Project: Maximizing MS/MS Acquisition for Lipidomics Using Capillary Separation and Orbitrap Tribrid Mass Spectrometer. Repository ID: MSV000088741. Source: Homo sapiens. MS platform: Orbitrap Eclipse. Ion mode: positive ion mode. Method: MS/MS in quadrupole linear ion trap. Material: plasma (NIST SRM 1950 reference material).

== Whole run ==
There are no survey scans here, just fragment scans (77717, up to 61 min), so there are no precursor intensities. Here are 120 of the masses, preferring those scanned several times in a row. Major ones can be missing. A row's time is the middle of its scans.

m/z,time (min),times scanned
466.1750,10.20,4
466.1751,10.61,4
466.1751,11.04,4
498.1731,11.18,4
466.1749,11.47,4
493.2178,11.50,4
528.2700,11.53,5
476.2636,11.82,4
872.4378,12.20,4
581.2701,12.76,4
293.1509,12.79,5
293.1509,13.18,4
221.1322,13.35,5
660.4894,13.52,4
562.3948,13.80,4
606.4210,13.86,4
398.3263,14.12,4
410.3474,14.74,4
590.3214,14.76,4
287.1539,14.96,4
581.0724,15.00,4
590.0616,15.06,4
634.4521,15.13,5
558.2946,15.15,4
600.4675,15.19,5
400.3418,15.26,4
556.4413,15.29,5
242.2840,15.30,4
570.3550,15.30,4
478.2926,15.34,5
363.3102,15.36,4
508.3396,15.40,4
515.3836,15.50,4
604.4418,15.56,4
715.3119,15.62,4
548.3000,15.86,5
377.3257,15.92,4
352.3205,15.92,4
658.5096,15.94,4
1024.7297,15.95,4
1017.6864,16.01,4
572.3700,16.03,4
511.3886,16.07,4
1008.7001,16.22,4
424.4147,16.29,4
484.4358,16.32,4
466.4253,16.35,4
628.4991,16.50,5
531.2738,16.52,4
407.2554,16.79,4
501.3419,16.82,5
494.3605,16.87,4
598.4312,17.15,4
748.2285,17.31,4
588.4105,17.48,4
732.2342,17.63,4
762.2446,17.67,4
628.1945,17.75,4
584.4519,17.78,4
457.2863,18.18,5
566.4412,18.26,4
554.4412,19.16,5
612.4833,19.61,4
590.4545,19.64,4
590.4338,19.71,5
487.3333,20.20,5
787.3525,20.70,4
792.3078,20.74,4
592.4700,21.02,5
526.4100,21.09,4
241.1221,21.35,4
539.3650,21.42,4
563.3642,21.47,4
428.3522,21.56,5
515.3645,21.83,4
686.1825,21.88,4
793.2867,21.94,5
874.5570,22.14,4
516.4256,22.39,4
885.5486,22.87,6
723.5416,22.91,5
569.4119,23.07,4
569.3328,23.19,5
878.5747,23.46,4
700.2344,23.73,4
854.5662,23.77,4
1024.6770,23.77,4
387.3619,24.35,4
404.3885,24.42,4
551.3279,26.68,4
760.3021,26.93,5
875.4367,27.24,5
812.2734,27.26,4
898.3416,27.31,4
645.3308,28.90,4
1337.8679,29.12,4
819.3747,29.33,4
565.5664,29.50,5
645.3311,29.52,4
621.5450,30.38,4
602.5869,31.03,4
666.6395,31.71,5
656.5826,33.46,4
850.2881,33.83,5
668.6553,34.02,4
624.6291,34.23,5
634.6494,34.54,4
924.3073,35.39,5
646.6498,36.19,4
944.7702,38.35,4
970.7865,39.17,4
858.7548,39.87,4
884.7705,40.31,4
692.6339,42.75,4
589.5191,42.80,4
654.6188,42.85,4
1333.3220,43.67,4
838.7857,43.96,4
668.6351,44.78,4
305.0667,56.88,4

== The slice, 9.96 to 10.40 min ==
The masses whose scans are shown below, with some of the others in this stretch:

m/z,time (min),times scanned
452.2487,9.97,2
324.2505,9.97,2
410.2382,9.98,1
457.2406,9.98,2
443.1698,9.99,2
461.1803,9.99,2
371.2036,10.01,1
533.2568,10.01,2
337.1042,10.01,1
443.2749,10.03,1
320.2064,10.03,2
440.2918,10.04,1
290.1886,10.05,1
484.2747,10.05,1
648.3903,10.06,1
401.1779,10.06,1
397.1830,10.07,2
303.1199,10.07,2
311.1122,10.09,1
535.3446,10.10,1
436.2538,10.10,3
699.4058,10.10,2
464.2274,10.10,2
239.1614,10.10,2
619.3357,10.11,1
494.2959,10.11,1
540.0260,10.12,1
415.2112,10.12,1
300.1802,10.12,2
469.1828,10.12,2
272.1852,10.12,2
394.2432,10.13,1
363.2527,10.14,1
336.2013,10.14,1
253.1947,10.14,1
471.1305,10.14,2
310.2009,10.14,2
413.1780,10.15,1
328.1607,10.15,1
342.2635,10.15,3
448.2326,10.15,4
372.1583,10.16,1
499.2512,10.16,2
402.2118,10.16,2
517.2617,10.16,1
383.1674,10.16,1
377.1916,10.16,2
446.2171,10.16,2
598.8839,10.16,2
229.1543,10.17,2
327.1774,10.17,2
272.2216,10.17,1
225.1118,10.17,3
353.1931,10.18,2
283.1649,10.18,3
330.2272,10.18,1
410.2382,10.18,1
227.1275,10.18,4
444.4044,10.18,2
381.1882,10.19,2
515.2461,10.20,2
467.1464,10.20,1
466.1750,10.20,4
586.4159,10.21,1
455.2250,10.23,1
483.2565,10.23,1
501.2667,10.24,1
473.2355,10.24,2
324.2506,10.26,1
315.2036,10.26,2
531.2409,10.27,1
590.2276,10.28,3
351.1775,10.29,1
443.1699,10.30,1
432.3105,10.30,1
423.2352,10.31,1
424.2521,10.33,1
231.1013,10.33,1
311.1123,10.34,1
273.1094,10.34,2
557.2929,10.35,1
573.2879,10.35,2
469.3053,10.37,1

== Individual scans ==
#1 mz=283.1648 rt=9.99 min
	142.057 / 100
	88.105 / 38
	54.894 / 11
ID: Best ion formula, uncertain: C14H23N2O4+. This scan alone may not settle the call. Much of the strong signal is not assigned to this ion.

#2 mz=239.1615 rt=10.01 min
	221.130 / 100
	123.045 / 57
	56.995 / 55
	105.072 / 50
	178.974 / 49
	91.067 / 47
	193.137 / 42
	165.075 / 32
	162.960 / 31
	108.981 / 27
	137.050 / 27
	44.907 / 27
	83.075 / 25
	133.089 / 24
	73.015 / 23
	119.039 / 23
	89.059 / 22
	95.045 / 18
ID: No confident formula. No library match.

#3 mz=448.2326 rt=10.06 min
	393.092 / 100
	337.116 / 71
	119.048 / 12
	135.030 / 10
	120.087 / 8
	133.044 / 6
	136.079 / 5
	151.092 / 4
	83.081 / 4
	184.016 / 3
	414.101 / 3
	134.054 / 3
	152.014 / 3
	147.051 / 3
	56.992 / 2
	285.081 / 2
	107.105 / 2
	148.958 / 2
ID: Best ion formula, uncertain: C24H34NO7+. Another ion of the same compound would help confirm this. Much of the strong signal is not assigned to this ion.

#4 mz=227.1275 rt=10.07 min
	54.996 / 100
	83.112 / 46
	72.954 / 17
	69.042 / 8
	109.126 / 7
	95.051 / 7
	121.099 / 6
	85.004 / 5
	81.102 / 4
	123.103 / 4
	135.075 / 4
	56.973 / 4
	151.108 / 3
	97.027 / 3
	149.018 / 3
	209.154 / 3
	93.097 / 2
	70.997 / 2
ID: Composition C12H19O4+; not identified further. This scan alone may not settle the call. Much of the strong signal is not assigned to this ion.

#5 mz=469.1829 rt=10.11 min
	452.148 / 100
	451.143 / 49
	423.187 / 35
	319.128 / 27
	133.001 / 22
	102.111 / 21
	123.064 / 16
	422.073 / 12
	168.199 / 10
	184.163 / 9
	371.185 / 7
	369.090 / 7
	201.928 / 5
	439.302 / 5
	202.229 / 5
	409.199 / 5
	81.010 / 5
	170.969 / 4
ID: Best ion formula, uncertain: C24H30NaO8+. This scan alone may not settle the call.

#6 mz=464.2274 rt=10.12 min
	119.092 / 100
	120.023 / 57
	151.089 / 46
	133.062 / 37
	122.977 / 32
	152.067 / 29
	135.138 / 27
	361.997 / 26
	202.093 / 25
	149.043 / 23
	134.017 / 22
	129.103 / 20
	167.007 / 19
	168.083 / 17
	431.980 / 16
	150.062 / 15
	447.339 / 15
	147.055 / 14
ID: Composition C24H34NO8+; not identified further. This scan alone may not settle the call. Much of the strong signal is not assigned to this ion.

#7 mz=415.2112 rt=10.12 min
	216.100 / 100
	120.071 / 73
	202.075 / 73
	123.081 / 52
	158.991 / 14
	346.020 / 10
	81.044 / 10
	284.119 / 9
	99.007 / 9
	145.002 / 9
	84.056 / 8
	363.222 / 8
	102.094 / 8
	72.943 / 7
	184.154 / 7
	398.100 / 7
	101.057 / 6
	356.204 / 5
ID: No confident formula. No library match.

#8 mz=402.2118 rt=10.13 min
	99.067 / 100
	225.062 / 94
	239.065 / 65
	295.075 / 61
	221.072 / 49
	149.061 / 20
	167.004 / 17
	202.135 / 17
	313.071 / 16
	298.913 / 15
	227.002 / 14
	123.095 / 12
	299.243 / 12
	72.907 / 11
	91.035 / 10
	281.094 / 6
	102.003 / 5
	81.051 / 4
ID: Reads as siloxane background ion. This scan alone may not settle the call.

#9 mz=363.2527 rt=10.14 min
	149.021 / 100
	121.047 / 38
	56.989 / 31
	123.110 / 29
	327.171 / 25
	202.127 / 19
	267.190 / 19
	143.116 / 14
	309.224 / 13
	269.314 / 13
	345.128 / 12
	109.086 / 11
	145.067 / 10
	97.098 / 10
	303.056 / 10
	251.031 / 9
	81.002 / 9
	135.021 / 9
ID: Best ion formula, uncertain: C22H35O4+. Much of the strong signal is not assigned to this ion.

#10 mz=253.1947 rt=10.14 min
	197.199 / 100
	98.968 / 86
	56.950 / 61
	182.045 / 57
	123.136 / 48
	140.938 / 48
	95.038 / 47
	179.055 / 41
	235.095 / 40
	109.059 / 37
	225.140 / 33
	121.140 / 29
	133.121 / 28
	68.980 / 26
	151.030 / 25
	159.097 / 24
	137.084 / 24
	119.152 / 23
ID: No confident formula. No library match.

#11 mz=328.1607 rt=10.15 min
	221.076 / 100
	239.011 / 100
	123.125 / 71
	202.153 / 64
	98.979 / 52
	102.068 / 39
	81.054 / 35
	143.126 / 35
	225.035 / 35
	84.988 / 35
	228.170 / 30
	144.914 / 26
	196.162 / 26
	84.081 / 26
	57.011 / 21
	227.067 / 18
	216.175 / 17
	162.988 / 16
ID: No confident formula. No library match.

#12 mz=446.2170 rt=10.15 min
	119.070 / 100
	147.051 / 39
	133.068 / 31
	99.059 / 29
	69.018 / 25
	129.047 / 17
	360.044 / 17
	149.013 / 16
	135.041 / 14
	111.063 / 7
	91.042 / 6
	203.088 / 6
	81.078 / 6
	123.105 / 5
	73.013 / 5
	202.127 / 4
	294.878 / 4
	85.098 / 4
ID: Best ion formula, uncertain: C24H32NO7+. This scan alone may not settle the call.

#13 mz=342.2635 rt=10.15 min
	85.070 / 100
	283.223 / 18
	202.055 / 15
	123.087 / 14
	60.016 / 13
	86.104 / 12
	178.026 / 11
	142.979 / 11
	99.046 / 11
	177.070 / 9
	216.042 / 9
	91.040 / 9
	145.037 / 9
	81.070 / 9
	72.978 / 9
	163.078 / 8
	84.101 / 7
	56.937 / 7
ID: Composition C19H36NO4+; not identified further. This scan alone may not settle the call. Much of the strong signal is not assigned to this ion.

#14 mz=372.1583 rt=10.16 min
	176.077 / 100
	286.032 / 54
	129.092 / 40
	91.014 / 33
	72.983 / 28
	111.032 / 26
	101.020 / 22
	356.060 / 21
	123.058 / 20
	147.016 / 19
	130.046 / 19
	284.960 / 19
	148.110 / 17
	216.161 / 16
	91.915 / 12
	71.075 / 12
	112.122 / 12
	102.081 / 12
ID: Best ion formula, uncertain: C19H23ClN5O+. Much of the strong signal is not assigned to this ion.

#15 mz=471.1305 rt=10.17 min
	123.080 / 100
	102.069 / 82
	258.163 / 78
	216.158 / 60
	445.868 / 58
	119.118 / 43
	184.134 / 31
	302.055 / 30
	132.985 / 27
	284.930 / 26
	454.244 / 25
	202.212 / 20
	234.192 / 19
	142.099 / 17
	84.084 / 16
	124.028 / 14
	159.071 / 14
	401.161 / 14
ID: No confident formula. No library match.

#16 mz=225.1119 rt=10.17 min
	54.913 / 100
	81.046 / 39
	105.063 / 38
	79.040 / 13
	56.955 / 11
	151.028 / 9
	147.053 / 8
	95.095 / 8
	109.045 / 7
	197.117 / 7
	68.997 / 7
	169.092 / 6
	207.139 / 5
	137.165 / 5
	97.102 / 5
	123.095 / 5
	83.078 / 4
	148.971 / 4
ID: Composition C12H17O4+; not identified further. This scan alone may not settle the call.

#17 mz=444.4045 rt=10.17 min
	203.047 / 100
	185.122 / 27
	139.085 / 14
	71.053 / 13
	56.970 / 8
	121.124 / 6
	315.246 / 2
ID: Best ion formula, uncertain: C26H54NO4+. This scan alone may not settle the call. Much of the strong signal is not assigned to this ion.

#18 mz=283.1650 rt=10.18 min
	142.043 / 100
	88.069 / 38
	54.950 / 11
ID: Best ion formula, uncertain: C14H23N2O4+. This scan alone may not settle the call. Much of the strong signal is not assigned to this ion.

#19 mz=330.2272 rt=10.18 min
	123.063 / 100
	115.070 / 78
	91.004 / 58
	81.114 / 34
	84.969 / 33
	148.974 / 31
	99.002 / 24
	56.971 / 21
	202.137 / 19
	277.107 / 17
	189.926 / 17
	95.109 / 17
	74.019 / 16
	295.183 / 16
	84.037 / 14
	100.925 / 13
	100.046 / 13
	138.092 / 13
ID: Best ion formula, uncertain: C17H32NO5+. Much of the strong signal is not assigned to this ion.

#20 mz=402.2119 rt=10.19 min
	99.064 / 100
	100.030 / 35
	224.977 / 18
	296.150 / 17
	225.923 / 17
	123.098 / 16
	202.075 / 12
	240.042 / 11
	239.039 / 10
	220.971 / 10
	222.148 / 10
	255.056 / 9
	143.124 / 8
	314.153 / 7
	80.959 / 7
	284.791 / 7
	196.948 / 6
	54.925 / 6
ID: Reads as siloxane background ion. This scan alone may not settle the call.

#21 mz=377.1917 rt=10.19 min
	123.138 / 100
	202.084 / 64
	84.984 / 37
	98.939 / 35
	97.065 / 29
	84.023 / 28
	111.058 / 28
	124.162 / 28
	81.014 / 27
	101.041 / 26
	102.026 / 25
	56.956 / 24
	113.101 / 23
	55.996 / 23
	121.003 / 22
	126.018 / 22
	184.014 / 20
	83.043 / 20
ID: No confident formula. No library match.

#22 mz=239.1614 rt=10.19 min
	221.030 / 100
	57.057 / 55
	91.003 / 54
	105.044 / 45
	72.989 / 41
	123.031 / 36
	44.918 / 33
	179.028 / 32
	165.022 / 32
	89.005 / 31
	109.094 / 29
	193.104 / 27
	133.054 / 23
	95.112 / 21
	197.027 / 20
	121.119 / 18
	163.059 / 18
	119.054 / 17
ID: No confident formula. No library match.

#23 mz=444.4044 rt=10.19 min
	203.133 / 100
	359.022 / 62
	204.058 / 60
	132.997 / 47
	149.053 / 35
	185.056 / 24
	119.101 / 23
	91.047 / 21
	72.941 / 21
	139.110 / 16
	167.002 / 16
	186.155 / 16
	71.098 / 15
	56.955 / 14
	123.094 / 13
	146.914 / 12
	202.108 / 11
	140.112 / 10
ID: Best ion formula, uncertain: C26H54NO4+. Much of the strong signal is not assigned to this ion.

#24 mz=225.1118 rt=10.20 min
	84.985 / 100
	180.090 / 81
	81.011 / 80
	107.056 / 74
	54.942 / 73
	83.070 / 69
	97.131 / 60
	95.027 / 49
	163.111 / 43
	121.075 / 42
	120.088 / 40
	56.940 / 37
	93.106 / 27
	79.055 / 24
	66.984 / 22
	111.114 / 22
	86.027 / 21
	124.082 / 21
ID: Composition C12H17O4+; not identified further. This scan alone may not settle the call. Much of the strong signal is not assigned to this ion.

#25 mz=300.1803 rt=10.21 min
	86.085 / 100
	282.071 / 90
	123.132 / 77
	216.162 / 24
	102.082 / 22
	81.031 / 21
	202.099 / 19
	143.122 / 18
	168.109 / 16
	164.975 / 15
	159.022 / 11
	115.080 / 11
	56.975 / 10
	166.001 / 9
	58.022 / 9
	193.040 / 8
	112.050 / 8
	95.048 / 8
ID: Best ion formula, uncertain: C15H26NO5+. Much of the strong signal is not assigned to this ion.

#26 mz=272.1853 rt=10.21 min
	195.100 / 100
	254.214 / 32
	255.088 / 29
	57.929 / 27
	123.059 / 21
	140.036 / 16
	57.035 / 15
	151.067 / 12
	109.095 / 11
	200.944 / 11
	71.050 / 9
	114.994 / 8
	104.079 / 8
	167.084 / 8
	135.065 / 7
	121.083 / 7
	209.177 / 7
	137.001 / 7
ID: Best ion formula, uncertain: C14H26NO4+. Much of the strong signal is not assigned to this ion.

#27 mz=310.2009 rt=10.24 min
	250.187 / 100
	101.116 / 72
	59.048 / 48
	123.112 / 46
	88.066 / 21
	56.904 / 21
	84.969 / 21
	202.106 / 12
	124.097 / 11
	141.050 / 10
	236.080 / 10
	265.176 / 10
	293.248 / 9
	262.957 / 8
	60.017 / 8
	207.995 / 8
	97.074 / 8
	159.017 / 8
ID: Best ion formula, uncertain: C17H28NO4+. This scan alone may not settle the call. Much of the strong signal is not assigned to this ion.

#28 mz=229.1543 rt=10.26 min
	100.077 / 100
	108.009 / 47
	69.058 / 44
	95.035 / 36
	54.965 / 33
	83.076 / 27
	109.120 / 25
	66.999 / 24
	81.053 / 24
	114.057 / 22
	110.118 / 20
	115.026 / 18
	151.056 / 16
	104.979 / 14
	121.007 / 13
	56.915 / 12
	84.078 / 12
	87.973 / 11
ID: Best ion formula, uncertain: C11H21N2O3+. This scan alone may not settle the call.

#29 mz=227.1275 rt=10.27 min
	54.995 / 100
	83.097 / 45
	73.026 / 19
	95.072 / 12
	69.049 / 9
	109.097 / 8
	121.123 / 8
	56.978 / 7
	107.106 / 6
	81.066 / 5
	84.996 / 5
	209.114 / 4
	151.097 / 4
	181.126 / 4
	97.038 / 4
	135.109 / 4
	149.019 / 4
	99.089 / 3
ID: Best ion formula, uncertain: C12H19O4+. This scan alone may not settle the call. Much of the strong signal is not assigned to this ion.

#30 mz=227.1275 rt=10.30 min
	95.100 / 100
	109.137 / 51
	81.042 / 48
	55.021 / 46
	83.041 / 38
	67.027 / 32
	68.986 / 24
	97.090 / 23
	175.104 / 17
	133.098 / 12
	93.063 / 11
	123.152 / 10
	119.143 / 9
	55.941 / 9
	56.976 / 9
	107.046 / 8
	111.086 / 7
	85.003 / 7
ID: Composition C12H19O4+; not identified further. This scan alone may not settle the call. Much of the strong signal is not assigned to this ion.

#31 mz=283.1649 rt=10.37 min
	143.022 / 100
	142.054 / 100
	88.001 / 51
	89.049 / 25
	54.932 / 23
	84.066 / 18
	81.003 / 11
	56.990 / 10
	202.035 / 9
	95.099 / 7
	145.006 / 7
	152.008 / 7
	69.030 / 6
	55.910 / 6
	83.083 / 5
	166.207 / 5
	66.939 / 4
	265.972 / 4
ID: Best ion formula, uncertain: C14H23N2O4+. This scan alone may not settle the call. Much of the strong signal is not assigned to this ion.

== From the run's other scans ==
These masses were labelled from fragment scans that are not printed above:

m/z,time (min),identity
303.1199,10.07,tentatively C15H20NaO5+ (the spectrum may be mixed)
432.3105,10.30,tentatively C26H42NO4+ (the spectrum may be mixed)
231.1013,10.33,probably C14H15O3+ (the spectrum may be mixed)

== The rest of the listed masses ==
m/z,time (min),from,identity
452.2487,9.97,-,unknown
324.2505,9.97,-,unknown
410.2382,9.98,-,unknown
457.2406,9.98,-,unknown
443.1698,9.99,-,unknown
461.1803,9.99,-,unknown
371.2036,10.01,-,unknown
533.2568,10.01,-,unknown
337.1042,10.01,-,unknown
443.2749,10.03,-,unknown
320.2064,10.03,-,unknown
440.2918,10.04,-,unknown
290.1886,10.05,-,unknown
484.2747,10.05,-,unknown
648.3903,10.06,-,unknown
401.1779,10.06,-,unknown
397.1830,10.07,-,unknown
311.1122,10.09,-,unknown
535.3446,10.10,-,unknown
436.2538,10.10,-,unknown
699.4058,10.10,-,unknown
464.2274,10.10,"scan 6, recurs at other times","probably C24H34NO8+ (the spectrum may be mixed) (perhaps background, or a peak's tail)"
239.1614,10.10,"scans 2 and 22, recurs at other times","unknown (perhaps background, or a peak's tail)"
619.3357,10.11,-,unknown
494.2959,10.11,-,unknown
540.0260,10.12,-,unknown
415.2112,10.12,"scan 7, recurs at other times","unknown (perhaps background, or a peak's tail)"
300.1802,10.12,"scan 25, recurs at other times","tentatively C15H26NO5+ (the spectrum may be mixed) (perhaps background, or a peak's tail)"
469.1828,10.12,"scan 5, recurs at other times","tentatively C24H30NaO8+ (perhaps background, or a peak's tail)"
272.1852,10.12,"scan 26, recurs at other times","tentatively C14H26NO4+ (the spectrum may be mixed) (perhaps background, or a peak's tail)"
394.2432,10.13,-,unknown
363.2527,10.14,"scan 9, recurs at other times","tentatively C22H35O4+ (the spectrum may be mixed) (perhaps background, or a peak's tail)"
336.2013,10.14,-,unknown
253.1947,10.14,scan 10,unknown
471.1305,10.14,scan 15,unknown
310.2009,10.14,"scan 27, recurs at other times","tentatively C17H28NO4+ (the spectrum may be mixed) (perhaps background, or a peak's tail)"
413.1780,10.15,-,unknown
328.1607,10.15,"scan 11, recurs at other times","unknown (perhaps background, or a peak's tail)"
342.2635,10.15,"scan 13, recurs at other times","probably C19H36NO4+ (the spectrum may be mixed) (perhaps background, or a peak's tail)"
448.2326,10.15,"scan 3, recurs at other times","tentatively C24H34NO7+ (the spectrum may be mixed) (perhaps background, or a peak's tail)"
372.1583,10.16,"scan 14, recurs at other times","tentatively C19H23ClN5O+ (the spectrum may be mixed) (perhaps background, or a peak's tail)"
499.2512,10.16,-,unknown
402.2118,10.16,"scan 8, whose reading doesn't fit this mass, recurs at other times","unknown (perhaps background, or a peak's tail)"
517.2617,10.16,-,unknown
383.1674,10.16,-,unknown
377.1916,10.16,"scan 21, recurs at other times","unknown (perhaps background, or a peak's tail)"
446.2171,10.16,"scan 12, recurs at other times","tentatively C24H32NO7+ (perhaps background, or a peak's tail)"
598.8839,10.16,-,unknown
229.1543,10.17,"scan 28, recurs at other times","tentatively C11H21N2O3+ (perhaps background, or a peak's tail)"
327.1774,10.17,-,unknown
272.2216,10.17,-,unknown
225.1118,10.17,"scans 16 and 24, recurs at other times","probably C12H17O4+ (perhaps background, or a peak's tail)"
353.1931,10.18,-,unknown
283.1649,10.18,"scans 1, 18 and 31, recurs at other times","tentatively C14H23N2O4+ (the spectrum may be mixed) (perhaps background, or a peak's tail)"
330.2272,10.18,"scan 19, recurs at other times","tentatively C17H32NO5+ (the spectrum may be mixed) (perhaps background, or a peak's tail)"
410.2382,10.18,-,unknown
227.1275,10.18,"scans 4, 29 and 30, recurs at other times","probably C12H19O4+ (the spectrum may be mixed) (perhaps background, or a peak's tail)"
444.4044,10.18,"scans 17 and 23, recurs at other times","tentatively C26H54NO4+ (the spectrum may be mixed) (perhaps background, or a peak's tail)"
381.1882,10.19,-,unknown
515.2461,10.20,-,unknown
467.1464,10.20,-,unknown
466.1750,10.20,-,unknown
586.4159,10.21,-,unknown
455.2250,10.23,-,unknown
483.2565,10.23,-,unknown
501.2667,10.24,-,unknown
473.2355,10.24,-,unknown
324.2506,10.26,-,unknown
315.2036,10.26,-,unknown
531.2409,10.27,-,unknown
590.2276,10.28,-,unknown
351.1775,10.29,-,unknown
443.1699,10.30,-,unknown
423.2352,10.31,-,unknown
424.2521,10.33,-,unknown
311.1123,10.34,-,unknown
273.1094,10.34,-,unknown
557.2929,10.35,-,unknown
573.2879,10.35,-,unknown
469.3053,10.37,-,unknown